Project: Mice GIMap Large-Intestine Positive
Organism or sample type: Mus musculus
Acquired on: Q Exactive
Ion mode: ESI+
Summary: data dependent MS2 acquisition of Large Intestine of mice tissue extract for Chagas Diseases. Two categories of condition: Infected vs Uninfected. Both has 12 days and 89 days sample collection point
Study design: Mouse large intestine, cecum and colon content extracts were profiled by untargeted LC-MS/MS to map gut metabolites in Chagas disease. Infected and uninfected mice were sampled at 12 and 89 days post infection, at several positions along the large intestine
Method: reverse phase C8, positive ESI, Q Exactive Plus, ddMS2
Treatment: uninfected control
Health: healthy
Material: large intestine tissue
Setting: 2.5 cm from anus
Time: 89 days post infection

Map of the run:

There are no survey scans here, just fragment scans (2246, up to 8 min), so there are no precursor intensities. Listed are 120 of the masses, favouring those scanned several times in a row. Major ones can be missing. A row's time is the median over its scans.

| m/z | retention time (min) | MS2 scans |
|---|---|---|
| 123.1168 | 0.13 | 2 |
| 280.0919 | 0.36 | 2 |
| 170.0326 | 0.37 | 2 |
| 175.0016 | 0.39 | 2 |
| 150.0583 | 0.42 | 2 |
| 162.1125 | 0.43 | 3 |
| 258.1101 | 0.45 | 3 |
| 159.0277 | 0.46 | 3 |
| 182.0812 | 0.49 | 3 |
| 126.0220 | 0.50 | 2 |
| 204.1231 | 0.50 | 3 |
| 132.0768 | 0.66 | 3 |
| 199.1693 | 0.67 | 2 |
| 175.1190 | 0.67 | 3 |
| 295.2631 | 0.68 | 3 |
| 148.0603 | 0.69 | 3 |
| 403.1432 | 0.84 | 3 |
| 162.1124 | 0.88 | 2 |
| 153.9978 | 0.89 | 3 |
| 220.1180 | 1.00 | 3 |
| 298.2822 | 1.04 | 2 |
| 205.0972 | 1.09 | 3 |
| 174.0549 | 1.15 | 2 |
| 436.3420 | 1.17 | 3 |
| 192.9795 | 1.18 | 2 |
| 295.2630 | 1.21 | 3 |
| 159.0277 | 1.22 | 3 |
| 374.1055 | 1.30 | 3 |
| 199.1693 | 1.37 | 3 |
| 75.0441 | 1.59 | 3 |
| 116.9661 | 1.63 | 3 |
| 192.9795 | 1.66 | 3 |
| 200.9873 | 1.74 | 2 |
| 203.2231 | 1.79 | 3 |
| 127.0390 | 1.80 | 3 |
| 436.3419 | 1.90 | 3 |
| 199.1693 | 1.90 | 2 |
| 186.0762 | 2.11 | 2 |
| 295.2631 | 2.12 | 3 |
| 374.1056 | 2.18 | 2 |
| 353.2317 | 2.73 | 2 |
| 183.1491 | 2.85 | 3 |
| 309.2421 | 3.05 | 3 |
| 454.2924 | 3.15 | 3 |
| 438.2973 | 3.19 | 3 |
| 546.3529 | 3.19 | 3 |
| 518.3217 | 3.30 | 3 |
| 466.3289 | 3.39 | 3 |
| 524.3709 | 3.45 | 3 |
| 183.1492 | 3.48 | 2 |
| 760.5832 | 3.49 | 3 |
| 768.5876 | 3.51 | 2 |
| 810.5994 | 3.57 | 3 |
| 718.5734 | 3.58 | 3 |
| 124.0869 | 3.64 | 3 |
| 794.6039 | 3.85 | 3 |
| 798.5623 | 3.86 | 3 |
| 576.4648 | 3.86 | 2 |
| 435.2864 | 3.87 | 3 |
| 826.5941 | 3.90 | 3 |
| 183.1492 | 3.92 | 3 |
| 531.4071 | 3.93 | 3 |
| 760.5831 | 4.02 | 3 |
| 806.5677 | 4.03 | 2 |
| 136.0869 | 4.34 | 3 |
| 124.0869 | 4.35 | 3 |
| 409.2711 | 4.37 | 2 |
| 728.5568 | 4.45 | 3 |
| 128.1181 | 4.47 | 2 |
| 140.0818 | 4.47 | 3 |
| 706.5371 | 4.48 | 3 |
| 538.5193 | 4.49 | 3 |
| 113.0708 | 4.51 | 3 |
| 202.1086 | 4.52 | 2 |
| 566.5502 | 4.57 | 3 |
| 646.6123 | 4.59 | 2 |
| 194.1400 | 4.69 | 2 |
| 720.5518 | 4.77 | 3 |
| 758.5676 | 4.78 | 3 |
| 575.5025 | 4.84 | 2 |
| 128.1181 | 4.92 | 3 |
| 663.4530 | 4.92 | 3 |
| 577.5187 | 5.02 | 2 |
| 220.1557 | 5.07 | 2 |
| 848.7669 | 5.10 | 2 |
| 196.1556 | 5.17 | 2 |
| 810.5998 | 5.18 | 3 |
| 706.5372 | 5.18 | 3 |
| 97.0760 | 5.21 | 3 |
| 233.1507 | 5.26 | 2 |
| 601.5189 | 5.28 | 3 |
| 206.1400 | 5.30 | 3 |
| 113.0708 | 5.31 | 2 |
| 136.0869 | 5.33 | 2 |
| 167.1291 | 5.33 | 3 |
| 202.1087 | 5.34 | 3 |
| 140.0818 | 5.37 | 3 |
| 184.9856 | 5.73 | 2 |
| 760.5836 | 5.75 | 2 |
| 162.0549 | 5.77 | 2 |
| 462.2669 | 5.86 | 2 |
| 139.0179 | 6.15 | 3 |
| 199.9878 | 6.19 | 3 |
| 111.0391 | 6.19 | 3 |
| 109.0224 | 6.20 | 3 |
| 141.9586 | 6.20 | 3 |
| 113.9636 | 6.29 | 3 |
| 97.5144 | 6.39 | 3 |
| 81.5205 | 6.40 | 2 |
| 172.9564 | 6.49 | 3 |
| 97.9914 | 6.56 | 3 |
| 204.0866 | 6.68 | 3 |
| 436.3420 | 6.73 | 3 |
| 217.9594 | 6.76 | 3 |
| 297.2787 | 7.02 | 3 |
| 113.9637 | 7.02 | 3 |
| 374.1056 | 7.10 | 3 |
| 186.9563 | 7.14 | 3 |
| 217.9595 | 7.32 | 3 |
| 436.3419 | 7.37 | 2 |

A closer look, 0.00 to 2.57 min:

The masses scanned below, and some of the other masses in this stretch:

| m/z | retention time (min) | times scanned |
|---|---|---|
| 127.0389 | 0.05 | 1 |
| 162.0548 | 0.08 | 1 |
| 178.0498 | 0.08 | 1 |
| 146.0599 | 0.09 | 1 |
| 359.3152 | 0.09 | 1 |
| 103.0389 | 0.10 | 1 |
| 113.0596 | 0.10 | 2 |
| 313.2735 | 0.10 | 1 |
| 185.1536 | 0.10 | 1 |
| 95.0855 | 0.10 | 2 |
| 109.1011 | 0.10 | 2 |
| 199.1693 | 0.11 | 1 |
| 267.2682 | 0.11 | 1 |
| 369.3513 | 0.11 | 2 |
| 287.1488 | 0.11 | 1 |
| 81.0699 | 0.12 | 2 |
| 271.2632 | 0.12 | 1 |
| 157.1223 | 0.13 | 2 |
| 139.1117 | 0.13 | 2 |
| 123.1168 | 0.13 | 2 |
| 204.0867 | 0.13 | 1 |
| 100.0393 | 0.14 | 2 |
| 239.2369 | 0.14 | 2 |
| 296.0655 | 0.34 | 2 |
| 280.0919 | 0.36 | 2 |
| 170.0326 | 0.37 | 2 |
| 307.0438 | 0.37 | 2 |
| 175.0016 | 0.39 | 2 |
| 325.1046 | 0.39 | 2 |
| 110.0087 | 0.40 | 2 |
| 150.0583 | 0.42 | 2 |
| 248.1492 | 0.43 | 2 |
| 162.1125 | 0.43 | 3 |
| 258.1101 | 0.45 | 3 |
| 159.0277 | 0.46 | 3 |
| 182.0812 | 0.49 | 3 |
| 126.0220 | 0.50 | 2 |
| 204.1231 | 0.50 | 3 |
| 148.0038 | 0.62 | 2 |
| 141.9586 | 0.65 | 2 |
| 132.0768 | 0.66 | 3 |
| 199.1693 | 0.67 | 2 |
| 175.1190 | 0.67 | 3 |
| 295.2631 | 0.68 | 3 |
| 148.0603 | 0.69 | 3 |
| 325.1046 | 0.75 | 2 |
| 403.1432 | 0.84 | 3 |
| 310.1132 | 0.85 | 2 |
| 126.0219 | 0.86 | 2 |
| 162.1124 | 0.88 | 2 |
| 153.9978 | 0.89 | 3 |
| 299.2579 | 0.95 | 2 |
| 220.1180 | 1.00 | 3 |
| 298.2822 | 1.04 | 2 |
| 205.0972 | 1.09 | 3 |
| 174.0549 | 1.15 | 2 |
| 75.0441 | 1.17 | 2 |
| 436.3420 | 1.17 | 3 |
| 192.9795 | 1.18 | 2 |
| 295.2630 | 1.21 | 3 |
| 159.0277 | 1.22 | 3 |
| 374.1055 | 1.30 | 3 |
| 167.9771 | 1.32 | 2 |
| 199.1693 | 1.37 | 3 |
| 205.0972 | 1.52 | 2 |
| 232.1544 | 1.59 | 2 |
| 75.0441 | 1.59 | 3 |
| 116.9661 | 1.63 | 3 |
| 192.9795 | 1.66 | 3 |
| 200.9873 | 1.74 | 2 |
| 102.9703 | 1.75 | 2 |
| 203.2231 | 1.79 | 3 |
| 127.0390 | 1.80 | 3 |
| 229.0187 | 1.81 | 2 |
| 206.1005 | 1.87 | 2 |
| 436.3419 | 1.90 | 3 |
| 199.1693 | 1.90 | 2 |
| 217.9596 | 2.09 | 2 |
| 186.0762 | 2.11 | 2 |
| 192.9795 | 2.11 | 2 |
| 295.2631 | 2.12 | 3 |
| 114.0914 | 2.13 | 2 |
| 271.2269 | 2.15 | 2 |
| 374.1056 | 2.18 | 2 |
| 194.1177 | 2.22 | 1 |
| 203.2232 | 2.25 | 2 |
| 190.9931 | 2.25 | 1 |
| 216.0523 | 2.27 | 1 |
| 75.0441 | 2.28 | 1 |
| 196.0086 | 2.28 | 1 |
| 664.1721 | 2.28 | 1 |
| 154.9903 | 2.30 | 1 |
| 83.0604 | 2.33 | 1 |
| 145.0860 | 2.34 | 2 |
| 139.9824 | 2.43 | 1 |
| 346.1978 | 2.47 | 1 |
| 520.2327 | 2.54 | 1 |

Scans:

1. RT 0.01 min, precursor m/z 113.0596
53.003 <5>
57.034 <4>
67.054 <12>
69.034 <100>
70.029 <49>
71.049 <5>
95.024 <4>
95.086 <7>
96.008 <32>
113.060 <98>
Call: Composition C6H9O2+; not identified further. (p = 0.99). Class: Carboxylic acids and derivatives.
Chance of each structure for C6H10O3 [M+H-H2O]+: 0.30 (Hydroxyethyl)methacrylate, C=C(C)C(=O)OCCO | 0.70 something else
Peak assignments: 113.060 = C6H9O2+ precursor | 71.049 = C4H7O+ (C2H2O lost) | 69.034 = C4H5O+ (C2H4O lost) | 67.054 = C5H7+ (CH2O2 lost) | 57.034 = C3H5O+ (C3H4O lost) | 53.003 = C3HO+ (C3H8O lost)

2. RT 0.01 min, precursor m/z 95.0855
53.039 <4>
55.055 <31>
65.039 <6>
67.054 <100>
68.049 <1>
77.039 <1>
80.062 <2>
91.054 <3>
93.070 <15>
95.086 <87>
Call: Composition C7H11+; not identified further. Possibly formed in the source. (p = 1.00).
Peak assignments: 95.086 = C7H11+ precursor | 67.054 = C5H7+ (C2H4 lost) | 65.039 = C5H5+ (C2H6 lost) | 55.055 = C4H7+ (C3H4 lost) | 53.039 = C4H5+ (C3H6 lost)

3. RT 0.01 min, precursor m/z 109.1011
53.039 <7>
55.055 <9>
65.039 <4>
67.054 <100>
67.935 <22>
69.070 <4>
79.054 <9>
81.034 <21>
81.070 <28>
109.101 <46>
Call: Composition C8H13+; not identified further. (p = 1.00).
Peak assignments: 109.101 = C8H13+ precursor | 81.070 = C6H9+ (C2H4 lost) | 79.054 = C6H7+ (C2H6 lost) | 67.054 = C5H7+ (C3H6 lost) | 65.039 = C5H5+ (C3H8 lost) | 55.055 = C4H7+ (C4H6 lost) | 53.039 = C4H5+ (C4H8 lost)

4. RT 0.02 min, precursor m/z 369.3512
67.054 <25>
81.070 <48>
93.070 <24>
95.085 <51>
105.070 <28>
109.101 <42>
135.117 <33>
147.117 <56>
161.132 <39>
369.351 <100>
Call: Composition C27H45+; not identified further. (p = 1.00).
Peak assignments: 369.351 = C27H45+ precursor | 161.132 = C12H17+ | 147.117 = C11H15+ | 135.117 = C10H15+ | 109.101 = C8H13+ | 105.070 = C8H9+ | 95.085 = C7H11+ | 93.070 = C7H9+ | 81.070 = C6H9+ | 67.054 = C5H7+

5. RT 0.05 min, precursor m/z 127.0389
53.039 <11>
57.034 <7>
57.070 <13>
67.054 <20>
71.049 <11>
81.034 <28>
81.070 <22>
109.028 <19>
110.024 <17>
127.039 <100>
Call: Composition C6H7O3+; not identified further. (p = 1.00).
Peak assignments: 127.039 = C6H7O3+ precursor | 109.028 = C6H5O2+ (H2O lost) | 81.034 = C5H5O+ (CH2O2 lost) | 71.049 = C4H7O+ (C2O2 lost) | 57.034 = C3H5O+ (C3H2O2 lost) | 53.039 = C4H5+ (C2H2O3 lost)

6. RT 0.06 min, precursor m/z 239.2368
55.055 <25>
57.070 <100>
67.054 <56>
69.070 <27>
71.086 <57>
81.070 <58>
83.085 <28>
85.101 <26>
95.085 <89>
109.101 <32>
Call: Composition C16H31O+; not identified further. (p = 1.00). Class: Fatty Acyls.
Peak assignments: 109.101 = C8H13+ | 95.085 = C7H11+ | 85.101 = C6H13+ | 83.085 = C6H11+ | 81.070 = C6H9+ | 71.086 = C5H11+ | 69.070 = C5H9+ | 67.054 = C5H7+ | 57.070 = C4H9+ | 55.055 = C4H7+

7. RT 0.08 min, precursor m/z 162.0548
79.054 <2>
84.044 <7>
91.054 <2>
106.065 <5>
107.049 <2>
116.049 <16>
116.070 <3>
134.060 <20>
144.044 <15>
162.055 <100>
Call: Likely formula C9H7NO2 ([M+H]+, ion C9H8NO2+). (p = 0.93).
Chance of each structure for C9H7NO2 [M+H]+: 0.06 Quinoline-4,8-diol, Oc1ccnc2c(O)cccc12 | 0.05 quinoline-2,6-diol, Oc1ccc2nc(O)ccc2c1 | 0.04 1,5-isoquinolinediol, O=c1[nH]ccc2c(O)cccc12 | 0.04 4,6-Dihydroxyquinoline, O=c1cc[nH]c2ccc(O)cc12 | 0.81 something else
Peak assignments: 162.055 = C9H8NO2+ precursor | 144.044 = C9H6NO+ (H2O lost) | 134.060 = C8H8NO+ (CO lost) | 116.049 = C8H6N+ (CH2O2 lost) | 107.049 = C7H7O+ (C2HNO lost) | 106.065 = C7H8N+ (C2O2 lost) | 91.054 = C7H7+ (C2HNO2 lost) | 79.054 = C6H7+ (C3HNO2 lost)

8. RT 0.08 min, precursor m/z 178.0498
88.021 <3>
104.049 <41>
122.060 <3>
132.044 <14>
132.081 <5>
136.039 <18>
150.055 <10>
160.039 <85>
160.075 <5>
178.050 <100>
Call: Composition C9H8NO3+; not identified further. (p = 0.99).
Peak assignments: 178.050 = C9H8NO3+ precursor | 160.039 = C9H6NO2+ (H2O lost) | 150.055 = C8H8NO2+ (CO lost) | 136.039 = C7H6NO2+ (C2H2O lost) | 132.044 = C8H6NO+ (CH2O2 lost) | 104.049 = C7H6N+ (C2H2O3 lost)

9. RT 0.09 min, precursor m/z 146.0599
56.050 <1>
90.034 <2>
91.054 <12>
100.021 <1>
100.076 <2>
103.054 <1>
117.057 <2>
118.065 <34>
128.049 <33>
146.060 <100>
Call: Composition C9H8NO+; not identified further. (p = 1.00).
Peak assignments: 146.060 = C9H8NO+ precursor | 128.049 = C9H6N+ (H2O lost) | 118.065 = C8H8N+ (CO lost) | 91.054 = C7H7+ (C2HNO lost) | 90.034 = C6H4N+ (C3H4O lost)

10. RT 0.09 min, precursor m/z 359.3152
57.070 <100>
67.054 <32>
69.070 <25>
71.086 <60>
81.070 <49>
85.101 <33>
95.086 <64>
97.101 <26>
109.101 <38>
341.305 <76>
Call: Likely formula C21H42O4 ([M+H]+, ion C21H43O4+). (p = 0.99).
Peak assignments: 341.305 = C21H41O3+ (H2O lost) | 109.101 = C8H13+ | 97.101 = C7H13+ | 95.086 = C7H11+ | 85.101 = C6H13+ | 81.070 = C6H9+ | 71.086 = C5H11+ | 69.070 = C5H9+ | 67.054 = C5H7+ | 57.070 = C4H9+

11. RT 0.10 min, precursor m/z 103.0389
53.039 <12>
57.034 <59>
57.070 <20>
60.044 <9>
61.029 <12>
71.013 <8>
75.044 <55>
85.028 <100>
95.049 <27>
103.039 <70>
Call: Likely formula C4H6O3 ([M+H]+, ion C4H7O3+). (p = 0.99).
Chance of each structure for C4H6O3 [M+H]+: 0.12 2-Oxobutyric acid, CCC(=O)C(=O)O | 0.10 3-hydroxy-2-methoxyprop-2-enal, COC(C=O)=CO | 0.05 Methyl pyruvate, COC(=O)C(C)=O | 0.04 Acetoacetic acid, CC(=O)CC(=O)O | 0.69 something else
Peak assignments: 103.039 = C4H7O3+ precursor | 85.028 = C4H5O2+ (H2O lost) | 75.044 = C3H7O2+ (CO lost) | 71.013 = C3H3O2+ (CH4O lost) | 61.029 = C2H5O2+ (C2H2O lost) | 57.034 = C3H5O+ (CH2O2 lost)

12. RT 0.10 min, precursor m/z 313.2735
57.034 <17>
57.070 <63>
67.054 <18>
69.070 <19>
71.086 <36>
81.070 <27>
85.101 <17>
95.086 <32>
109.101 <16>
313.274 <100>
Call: Composition C19H37O3+; not identified further. (p = 1.00). Class: Glycerolipids.
Peak assignments: 313.274 = C19H37O3+ precursor | 109.101 = C8H13+ | 95.086 = C7H11+ | 85.101 = C6H13+ | 81.070 = C6H9+ | 71.086 = C5H11+ | 69.070 = C5H9+ | 67.054 = C5H7+ | 57.070 = C4H9+ | 57.034 = C3H5O+

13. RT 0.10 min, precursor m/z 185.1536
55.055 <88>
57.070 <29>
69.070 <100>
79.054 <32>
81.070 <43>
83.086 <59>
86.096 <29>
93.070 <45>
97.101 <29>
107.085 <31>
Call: Formula only (level 4): ion C11H21O2+; adduct uncertain.
Peak assignments: 107.085 = C8H11+ | 97.101 = C7H13+ (C4H8O2 lost) | 93.070 = C7H9+ | 83.086 = C6H11+ | 81.070 = C6H9+ | 79.054 = C6H7+ | 69.070 = C5H9+ | 57.070 = C4H9+ | 55.055 = C4H7+

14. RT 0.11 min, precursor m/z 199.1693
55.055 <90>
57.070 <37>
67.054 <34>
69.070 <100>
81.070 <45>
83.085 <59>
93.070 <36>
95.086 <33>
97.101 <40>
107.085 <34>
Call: Precursor ion composition C12H23O2+; no structure assigned.
Peak assignments: 107.085 = C8H11+ | 97.101 = C7H13+ | 95.086 = C7H11+ | 93.070 = C7H9+ | 83.085 = C6H11+ | 81.070 = C6H9+ | 69.070 = C5H9+ | 67.054 = C5H7+ | 57.070 = C4H9+ | 55.055 = C4H7+

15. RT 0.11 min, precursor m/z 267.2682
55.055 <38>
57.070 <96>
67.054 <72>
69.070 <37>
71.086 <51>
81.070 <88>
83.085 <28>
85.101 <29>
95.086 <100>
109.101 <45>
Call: Composition C18H35O+; not identified further. (p = 1.00).
Peak assignments: 109.101 = C8H13+ | 95.086 = C7H11+ | 85.101 = C6H13+ | 83.085 = C6H11+ | 81.070 = C6H9+ | 71.086 = C5H11+ | 69.070 = C5H9+ | 67.054 = C5H7+ | 57.070 = C4H9+ | 55.055 = C4H7+

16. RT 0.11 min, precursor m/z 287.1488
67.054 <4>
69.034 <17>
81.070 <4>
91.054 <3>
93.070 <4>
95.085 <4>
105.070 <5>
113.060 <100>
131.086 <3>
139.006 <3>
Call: Likely formula C14H22O6 ([M+H]+, ion C14H23O6+). (p = 0.94).
Chance of each structure for C14H22O6 [M+H]+: 0.55 C=C(C)C(=O)OCCOCCOCCOC(=O)C(=C)C | 0.45 something else
Peak assignments: 113.060 = C6H9O2+ | 105.070 = C8H9+ | 69.034 = C4H5O+

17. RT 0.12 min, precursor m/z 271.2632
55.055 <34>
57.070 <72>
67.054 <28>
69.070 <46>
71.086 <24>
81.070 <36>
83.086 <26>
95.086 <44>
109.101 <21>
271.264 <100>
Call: Likely formula C17H34O2 ([M+H]+, ion C17H35O2+). (p = 0.97).
Peak assignments: 271.264 = C17H35O2+ precursor | 109.101 = C8H13+ | 95.086 = C7H11+ | 83.086 = C6H11+ | 81.070 = C6H9+ | 71.086 = C5H11+ | 69.070 = C5H9+ | 67.054 = C5H7+ | 57.070 = C4H9+ | 55.055 = C4H7+

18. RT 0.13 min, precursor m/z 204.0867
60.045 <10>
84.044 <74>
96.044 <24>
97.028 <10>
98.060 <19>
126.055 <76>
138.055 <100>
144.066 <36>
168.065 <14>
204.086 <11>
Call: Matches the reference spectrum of N-acetylglucosamine. Formula C8H15NO6, ion [M+H-H2O]+, structure CC(=O)NC1C(O)OC(CO)C(O)C1O. The isomer N-Acetyl-D-Mannosamine (CC(=O)NC(C=O)C(O)C(O)C(O)CO) fits about as well.
Peak assignments: 204.086 = C8H14NO5+ precursor | 168.065 = C8H10NO3+ (2 H2O lost) | 144.066 = C6H10NO3+ (C2H4O2 lost) | 138.055 = C7H8NO2+ | 126.055 = C6H8NO2+ (C2H6O3 lost) | 98.060 = C5H8NO+ | 97.028 = C5H5O2+ | 96.044 = C5H6NO+ | 84.044 = C4H6NO+ | 60.045 = C2H6NO+

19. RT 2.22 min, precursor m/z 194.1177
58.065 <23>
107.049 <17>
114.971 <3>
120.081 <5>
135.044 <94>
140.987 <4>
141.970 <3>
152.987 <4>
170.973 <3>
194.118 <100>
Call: [M]+ of C11H16NO2; best candidate, uncertain: (4-carboxyphenyl)methyl-trimethylazanium, C[N+](C)(C)Cc1ccc(C(=O)O)cc1. (p = 0.56).
Chance of each structure for C11H16NO2 [M]+: 0.56 (4-carboxyphenyl)methyl-trimethylazanium, C[N+](C)(C)Cc1ccc(C(=O)O)cc1 | 0.06 (3-carboxyphenyl)methyl-trimethylazanium, C[N+](C)(C)Cc1cccc(C(=O)O)c1 | 0.38 something else
Peak assignments: 194.118 = C11H16NO2+ precursor | 135.044 = C8H7O2+ (C3H9N lost) | 120.081 = C8H10N+ (C3H6O2 lost) | 107.049 = C7H7O+ (C4H9NO lost) | 58.065 = C3H8N+

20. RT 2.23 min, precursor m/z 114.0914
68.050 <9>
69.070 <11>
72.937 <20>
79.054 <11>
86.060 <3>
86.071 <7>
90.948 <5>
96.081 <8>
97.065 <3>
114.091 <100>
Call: [M+H]+ of C6H11NO; best candidate, uncertain: Caprolactam, OC1=NCCCCC1. (p = 0.68).
Chance of each structure: 0.68 Caprolactam, OC1=NCCCCC1 as [M+H]+ | 0.04 Aminocaproic acid, NCCCCCC(=O)O as [M+H-H2O]+ | 0.28 something else
Peak assignments: 114.091 = C6H12NO+ precursor | 97.065 = C6H9O+ (NH3 lost) | 96.081 = C6H10N+ (H2O lost) | 86.060 = C4H8NO+ (C2H4 lost) | 79.054 = C6H7+ (H2O + NH3 lost) | 69.070 = C5H9+ (CH3NO lost) | 68.050 = C4H6N+ (C2H6O lost)

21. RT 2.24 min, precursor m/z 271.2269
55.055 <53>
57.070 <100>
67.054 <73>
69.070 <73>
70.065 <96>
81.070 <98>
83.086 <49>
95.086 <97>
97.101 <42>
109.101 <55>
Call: Small ions: 109.101 C8H13+, 97.101 C7H13+, 95.086 C7H11+, 83.086 C6H11+, 81.070 C6H9+, 70.065 C4H8N+, 69.070 C5H9+, 67.054 C5H7+, 57.070 C4H9+, 55.055 C4H7+.

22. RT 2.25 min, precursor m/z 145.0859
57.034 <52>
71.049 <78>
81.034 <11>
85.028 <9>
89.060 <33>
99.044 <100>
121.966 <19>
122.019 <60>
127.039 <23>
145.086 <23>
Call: Composition C7H13O3+; not identified further. (p = 1.00).
Chance of each structure: 0.21 1-butyrylglycerol, CCCC(=O)OCC(O)CO as [M+H-H2O]+ | 0.03 3-oxopropyl butanoate, CCCC(=O)OCCC=O as [M+H]+ | 0.76 something else
Peak assignments: 145.086 = C7H13O3+ precursor | 99.044 = C5H7O2+ (C2H6O lost) | 89.060 = C4H9O2+ (C3H4O lost) | 85.028 = C4H5O2+ (C3H8O lost) | 81.034 = C5H5O+ | 71.049 = C4H7O+ (C3H6O2 lost) | 57.034 = C3H5O+ (C4H8O2 lost)

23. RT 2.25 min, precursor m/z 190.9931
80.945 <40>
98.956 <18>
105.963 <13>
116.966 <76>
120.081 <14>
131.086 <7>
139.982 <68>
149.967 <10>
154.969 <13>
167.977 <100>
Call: Likely inorganic or metal-containing ion. (p = 0.80)

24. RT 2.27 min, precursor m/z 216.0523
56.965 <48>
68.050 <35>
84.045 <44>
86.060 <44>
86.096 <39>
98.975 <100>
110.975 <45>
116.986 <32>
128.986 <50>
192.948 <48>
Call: Small ions: 86.060 C4H8NO+, 84.045 C4H6NO+, 68.050 C4H6N+.

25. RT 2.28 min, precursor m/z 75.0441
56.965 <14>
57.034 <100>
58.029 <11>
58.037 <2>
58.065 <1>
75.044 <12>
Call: Likely formula C3H6O2 ([M+H]+, ion C3H7O2+). (p = 0.98).
Chance of each structure: 0.21 propionate, CCC(=O)O as [M+H]+ | 0.13 Reuterin, O=CCCO as [M+H]+ | 0.11 Hydroxyacetone, CC(=O)CO as [M+H]+ | 0.05 Glycerol, OCC(O)CO as [M+H-H2O]+ | 0.50 something else
Peak assignments: 75.044 = C3H7O2+ precursor | 57.034 = C3H5O+ (H2O lost)

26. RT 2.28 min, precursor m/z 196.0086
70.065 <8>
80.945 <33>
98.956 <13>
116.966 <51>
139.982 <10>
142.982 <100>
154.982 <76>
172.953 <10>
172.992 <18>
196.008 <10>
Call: Likely inorganic or metal-containing ion. (p = 0.80)

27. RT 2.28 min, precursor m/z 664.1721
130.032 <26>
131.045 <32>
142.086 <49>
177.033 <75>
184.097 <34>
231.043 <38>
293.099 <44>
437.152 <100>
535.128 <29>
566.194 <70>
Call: Losses from the precursor: H3PO4 to 566.194, C5H7NO3 to 535.128. Small ions: 142.086 C7H12NO2+.

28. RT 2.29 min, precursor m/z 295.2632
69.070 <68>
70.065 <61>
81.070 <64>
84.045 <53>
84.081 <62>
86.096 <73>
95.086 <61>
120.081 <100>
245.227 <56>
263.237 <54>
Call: Losses from the precursor: CH4O to 263.237. Small ions: 95.086 C7H11+, 86.096 C5H12N+, 84.081 C5H10N+, 84.045 C4H6NO+, 81.070 C6H9+, 70.065 C4H8N+, 69.070 C5H9+.

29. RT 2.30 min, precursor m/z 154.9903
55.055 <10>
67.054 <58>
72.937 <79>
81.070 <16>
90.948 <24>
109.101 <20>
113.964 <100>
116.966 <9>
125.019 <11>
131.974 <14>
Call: Probably not a sample metabolite as such: iron adduct ion, FeC4H7N2O+. (p = 0.91)

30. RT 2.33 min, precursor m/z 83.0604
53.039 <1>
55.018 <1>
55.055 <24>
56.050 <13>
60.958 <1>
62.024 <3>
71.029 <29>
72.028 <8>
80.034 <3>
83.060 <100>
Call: Likely formula C4H6N2 ([M+H]+, ion C4H7N2+).

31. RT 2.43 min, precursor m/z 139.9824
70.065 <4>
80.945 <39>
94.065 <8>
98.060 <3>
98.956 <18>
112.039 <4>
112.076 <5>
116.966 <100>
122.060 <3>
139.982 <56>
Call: Likely inorganic or metal-containing ion. (p = 0.80)

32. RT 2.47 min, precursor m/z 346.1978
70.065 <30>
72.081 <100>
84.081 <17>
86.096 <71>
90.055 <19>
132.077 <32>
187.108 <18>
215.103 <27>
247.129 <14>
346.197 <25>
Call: Tentative composition C15H28N3O6+. (p = 0.69).
Peak assignments: 346.197 = C15H28N3O6+ precursor | 247.129 = C10H19N2O5+ (C5H9NO lost) | 215.103 = C9H15N2O4+ | 187.108 = C8H15N2O3+ | 132.077 = C4H10N3O2+ | 90.055 = C3H8NO2+ | 86.096 = C5H12N+ | 84.081 = C5H10N+ | 72.081 = C4H10N+ | 70.065 = C4H8N+

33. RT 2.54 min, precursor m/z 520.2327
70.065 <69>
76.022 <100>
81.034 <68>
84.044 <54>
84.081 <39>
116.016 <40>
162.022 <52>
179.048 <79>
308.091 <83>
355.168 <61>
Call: Tentative composition C22H38N3O9S+. (p = 0.58).
Chance of each structure for C22H37N3O9S [M+H]+: 0.08 CCCCCC(O)C(O)C=CC(CC=O)SCC(NC(=O)CCC(N)C(=O)O)C(=O)NCC(=O)O (in silico) | 0.03 CCCCCC(O)C=CC(O)C(CC=O)SCC(NC(=O)CCC(N)C(=O)O)C(=O)NCC(=O)O (in silico) | 0.89 something else
Peak assignments: 355.168 = C17H27N2O4S+ | 308.091 = C10H18N3O6S+ | 162.022 = C5H8NO3S+ | 116.016 = C4H6NOS+ | 84.081 = C5H10N+ | 84.044 = C4H6NO+ | 81.034 = C5H5O+ | 76.022 = C2H6NS+ | 70.065 = C4H8N+

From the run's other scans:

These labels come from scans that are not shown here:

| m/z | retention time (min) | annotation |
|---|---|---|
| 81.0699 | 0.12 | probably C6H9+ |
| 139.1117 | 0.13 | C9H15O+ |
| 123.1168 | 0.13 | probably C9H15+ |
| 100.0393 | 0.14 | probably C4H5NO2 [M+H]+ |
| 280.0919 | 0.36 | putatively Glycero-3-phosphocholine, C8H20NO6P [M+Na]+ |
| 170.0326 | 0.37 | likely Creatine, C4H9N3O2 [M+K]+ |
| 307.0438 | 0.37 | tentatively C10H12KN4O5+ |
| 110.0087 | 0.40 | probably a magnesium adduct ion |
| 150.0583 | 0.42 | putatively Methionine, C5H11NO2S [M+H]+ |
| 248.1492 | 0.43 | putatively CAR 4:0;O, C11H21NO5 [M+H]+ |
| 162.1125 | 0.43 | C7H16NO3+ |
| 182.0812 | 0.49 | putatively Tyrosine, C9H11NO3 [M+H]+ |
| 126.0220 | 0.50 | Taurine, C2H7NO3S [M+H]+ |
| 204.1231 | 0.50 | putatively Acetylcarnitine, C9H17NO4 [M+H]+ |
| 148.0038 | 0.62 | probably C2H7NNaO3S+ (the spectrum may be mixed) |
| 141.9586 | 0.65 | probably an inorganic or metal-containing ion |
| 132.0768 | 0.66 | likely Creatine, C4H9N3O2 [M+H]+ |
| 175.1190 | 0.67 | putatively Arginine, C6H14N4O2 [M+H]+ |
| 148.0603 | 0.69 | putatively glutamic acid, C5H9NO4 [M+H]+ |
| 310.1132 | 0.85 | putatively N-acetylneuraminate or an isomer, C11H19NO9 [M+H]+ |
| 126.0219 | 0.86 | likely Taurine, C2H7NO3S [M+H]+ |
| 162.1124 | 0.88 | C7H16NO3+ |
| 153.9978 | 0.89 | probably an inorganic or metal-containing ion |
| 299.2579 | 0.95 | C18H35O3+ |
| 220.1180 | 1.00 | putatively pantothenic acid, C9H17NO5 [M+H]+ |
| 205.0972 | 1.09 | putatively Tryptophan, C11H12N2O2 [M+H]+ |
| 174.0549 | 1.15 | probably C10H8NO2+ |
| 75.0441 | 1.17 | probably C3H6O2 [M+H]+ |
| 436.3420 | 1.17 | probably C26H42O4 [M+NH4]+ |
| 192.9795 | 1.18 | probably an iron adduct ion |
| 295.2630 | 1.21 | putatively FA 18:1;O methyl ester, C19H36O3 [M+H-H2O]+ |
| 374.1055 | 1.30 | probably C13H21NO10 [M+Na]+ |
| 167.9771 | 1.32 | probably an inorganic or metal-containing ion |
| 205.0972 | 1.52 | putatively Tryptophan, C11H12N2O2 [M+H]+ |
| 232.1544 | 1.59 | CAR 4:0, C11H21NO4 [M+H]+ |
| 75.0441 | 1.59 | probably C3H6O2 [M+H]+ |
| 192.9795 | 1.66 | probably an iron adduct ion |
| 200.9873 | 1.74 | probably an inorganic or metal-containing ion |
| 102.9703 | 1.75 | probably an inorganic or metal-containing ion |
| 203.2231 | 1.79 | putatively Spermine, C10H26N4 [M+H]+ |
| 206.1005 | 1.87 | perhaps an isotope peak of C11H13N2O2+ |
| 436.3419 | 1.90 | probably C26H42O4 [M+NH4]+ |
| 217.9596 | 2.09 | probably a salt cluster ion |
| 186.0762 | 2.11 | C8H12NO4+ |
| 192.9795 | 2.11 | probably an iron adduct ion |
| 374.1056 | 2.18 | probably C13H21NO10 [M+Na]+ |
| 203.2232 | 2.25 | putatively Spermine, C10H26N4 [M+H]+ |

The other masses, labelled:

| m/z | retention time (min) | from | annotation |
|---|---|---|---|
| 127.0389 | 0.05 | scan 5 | C6H7O3+ |
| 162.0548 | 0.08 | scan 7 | probably C9H7NO2 [M+H]+ |
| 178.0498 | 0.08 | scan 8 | C9H8NO3+ |
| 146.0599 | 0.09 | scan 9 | C9H8NO+ |
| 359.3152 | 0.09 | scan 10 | probably C21H42O4 [M+H]+ |
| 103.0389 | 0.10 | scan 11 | probably C4H6O3 [M+H]+ |
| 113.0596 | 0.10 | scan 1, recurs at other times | C6H9O2+ (perhaps background, or a peak's tail) |
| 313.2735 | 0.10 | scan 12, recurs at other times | C19H37O3+ (perhaps background, or a peak's tail) |
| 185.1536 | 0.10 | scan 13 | C11H21O2+ |
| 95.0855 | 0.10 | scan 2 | C7H11+ |
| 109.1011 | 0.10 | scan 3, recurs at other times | C8H13+ (perhaps background, or a peak's tail) |
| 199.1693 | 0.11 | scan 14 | C12H23O2+ |
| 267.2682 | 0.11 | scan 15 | C18H35O+ |
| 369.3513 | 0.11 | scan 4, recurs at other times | C27H45+ (perhaps background, or a peak's tail) |
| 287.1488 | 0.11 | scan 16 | probably C14H22O6 [M+H]+ |
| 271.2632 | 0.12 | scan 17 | probably C17H34O2 [M+H]+ |
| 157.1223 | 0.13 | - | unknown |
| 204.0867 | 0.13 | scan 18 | putatively N-acetylglucosamine or an isomer, C8H15NO6 [M+H-H2O]+ |
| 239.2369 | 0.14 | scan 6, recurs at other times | C16H31O+ (perhaps background, or a peak's tail) |
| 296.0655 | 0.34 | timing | probably [M+K]+ of the molecule that gives 280.0919 (putatively Glycero-3-phosphocholine) |
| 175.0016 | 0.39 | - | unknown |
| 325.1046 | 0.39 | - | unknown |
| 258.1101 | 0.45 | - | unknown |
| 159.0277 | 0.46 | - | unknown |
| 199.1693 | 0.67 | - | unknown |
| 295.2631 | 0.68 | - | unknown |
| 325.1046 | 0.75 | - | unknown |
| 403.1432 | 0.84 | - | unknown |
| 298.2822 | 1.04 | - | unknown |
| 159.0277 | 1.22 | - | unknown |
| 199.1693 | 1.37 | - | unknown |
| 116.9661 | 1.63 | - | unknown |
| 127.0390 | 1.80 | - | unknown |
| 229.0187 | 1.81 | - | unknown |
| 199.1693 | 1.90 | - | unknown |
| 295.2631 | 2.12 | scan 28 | unknown |
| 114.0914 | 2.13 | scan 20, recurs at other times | tentatively Caprolactam, C6H11NO [M+H]+, usually a lab contaminant (perhaps background, or a peak's tail) |
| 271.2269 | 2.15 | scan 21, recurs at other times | unknown (perhaps background, or a peak's tail) |
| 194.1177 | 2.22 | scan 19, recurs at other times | tentatively (4-carboxyphenyl)methyl-trimethylazanium, C11H16NO2 [M]+, usually a lab contaminant (perhaps background, or a peak's tail) |
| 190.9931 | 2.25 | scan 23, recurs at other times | probably an inorganic or metal-containing ion (perhaps background, or a peak's tail) |
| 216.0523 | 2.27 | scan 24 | unknown |
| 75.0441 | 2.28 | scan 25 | probably C3H6O2 [M+H]+ |
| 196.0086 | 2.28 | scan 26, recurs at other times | probably an inorganic or metal-containing ion (perhaps background, or a peak's tail) |
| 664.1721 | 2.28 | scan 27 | unknown |
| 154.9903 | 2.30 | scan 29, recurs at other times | probably an iron adduct ion (perhaps background, or a peak's tail) |
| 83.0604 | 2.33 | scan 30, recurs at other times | probably C4H6N2 [M+H]+ (perhaps background, or a peak's tail) |
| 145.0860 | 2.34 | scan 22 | C7H13O3+ |
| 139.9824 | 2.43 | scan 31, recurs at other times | probably an inorganic or metal-containing ion (perhaps background, or a peak's tail) |
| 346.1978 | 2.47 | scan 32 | tentatively C15H28N3O6+ |
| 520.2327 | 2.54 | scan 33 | tentatively C22H38N3O9S+ |

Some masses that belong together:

- At 0.36 min, 2 masses probably come from one molecule, putatively Glycero-3-phosphocholine (C8H20NO6P): 280.0919 [M+Na]+ and 296.0655 [M+K]+.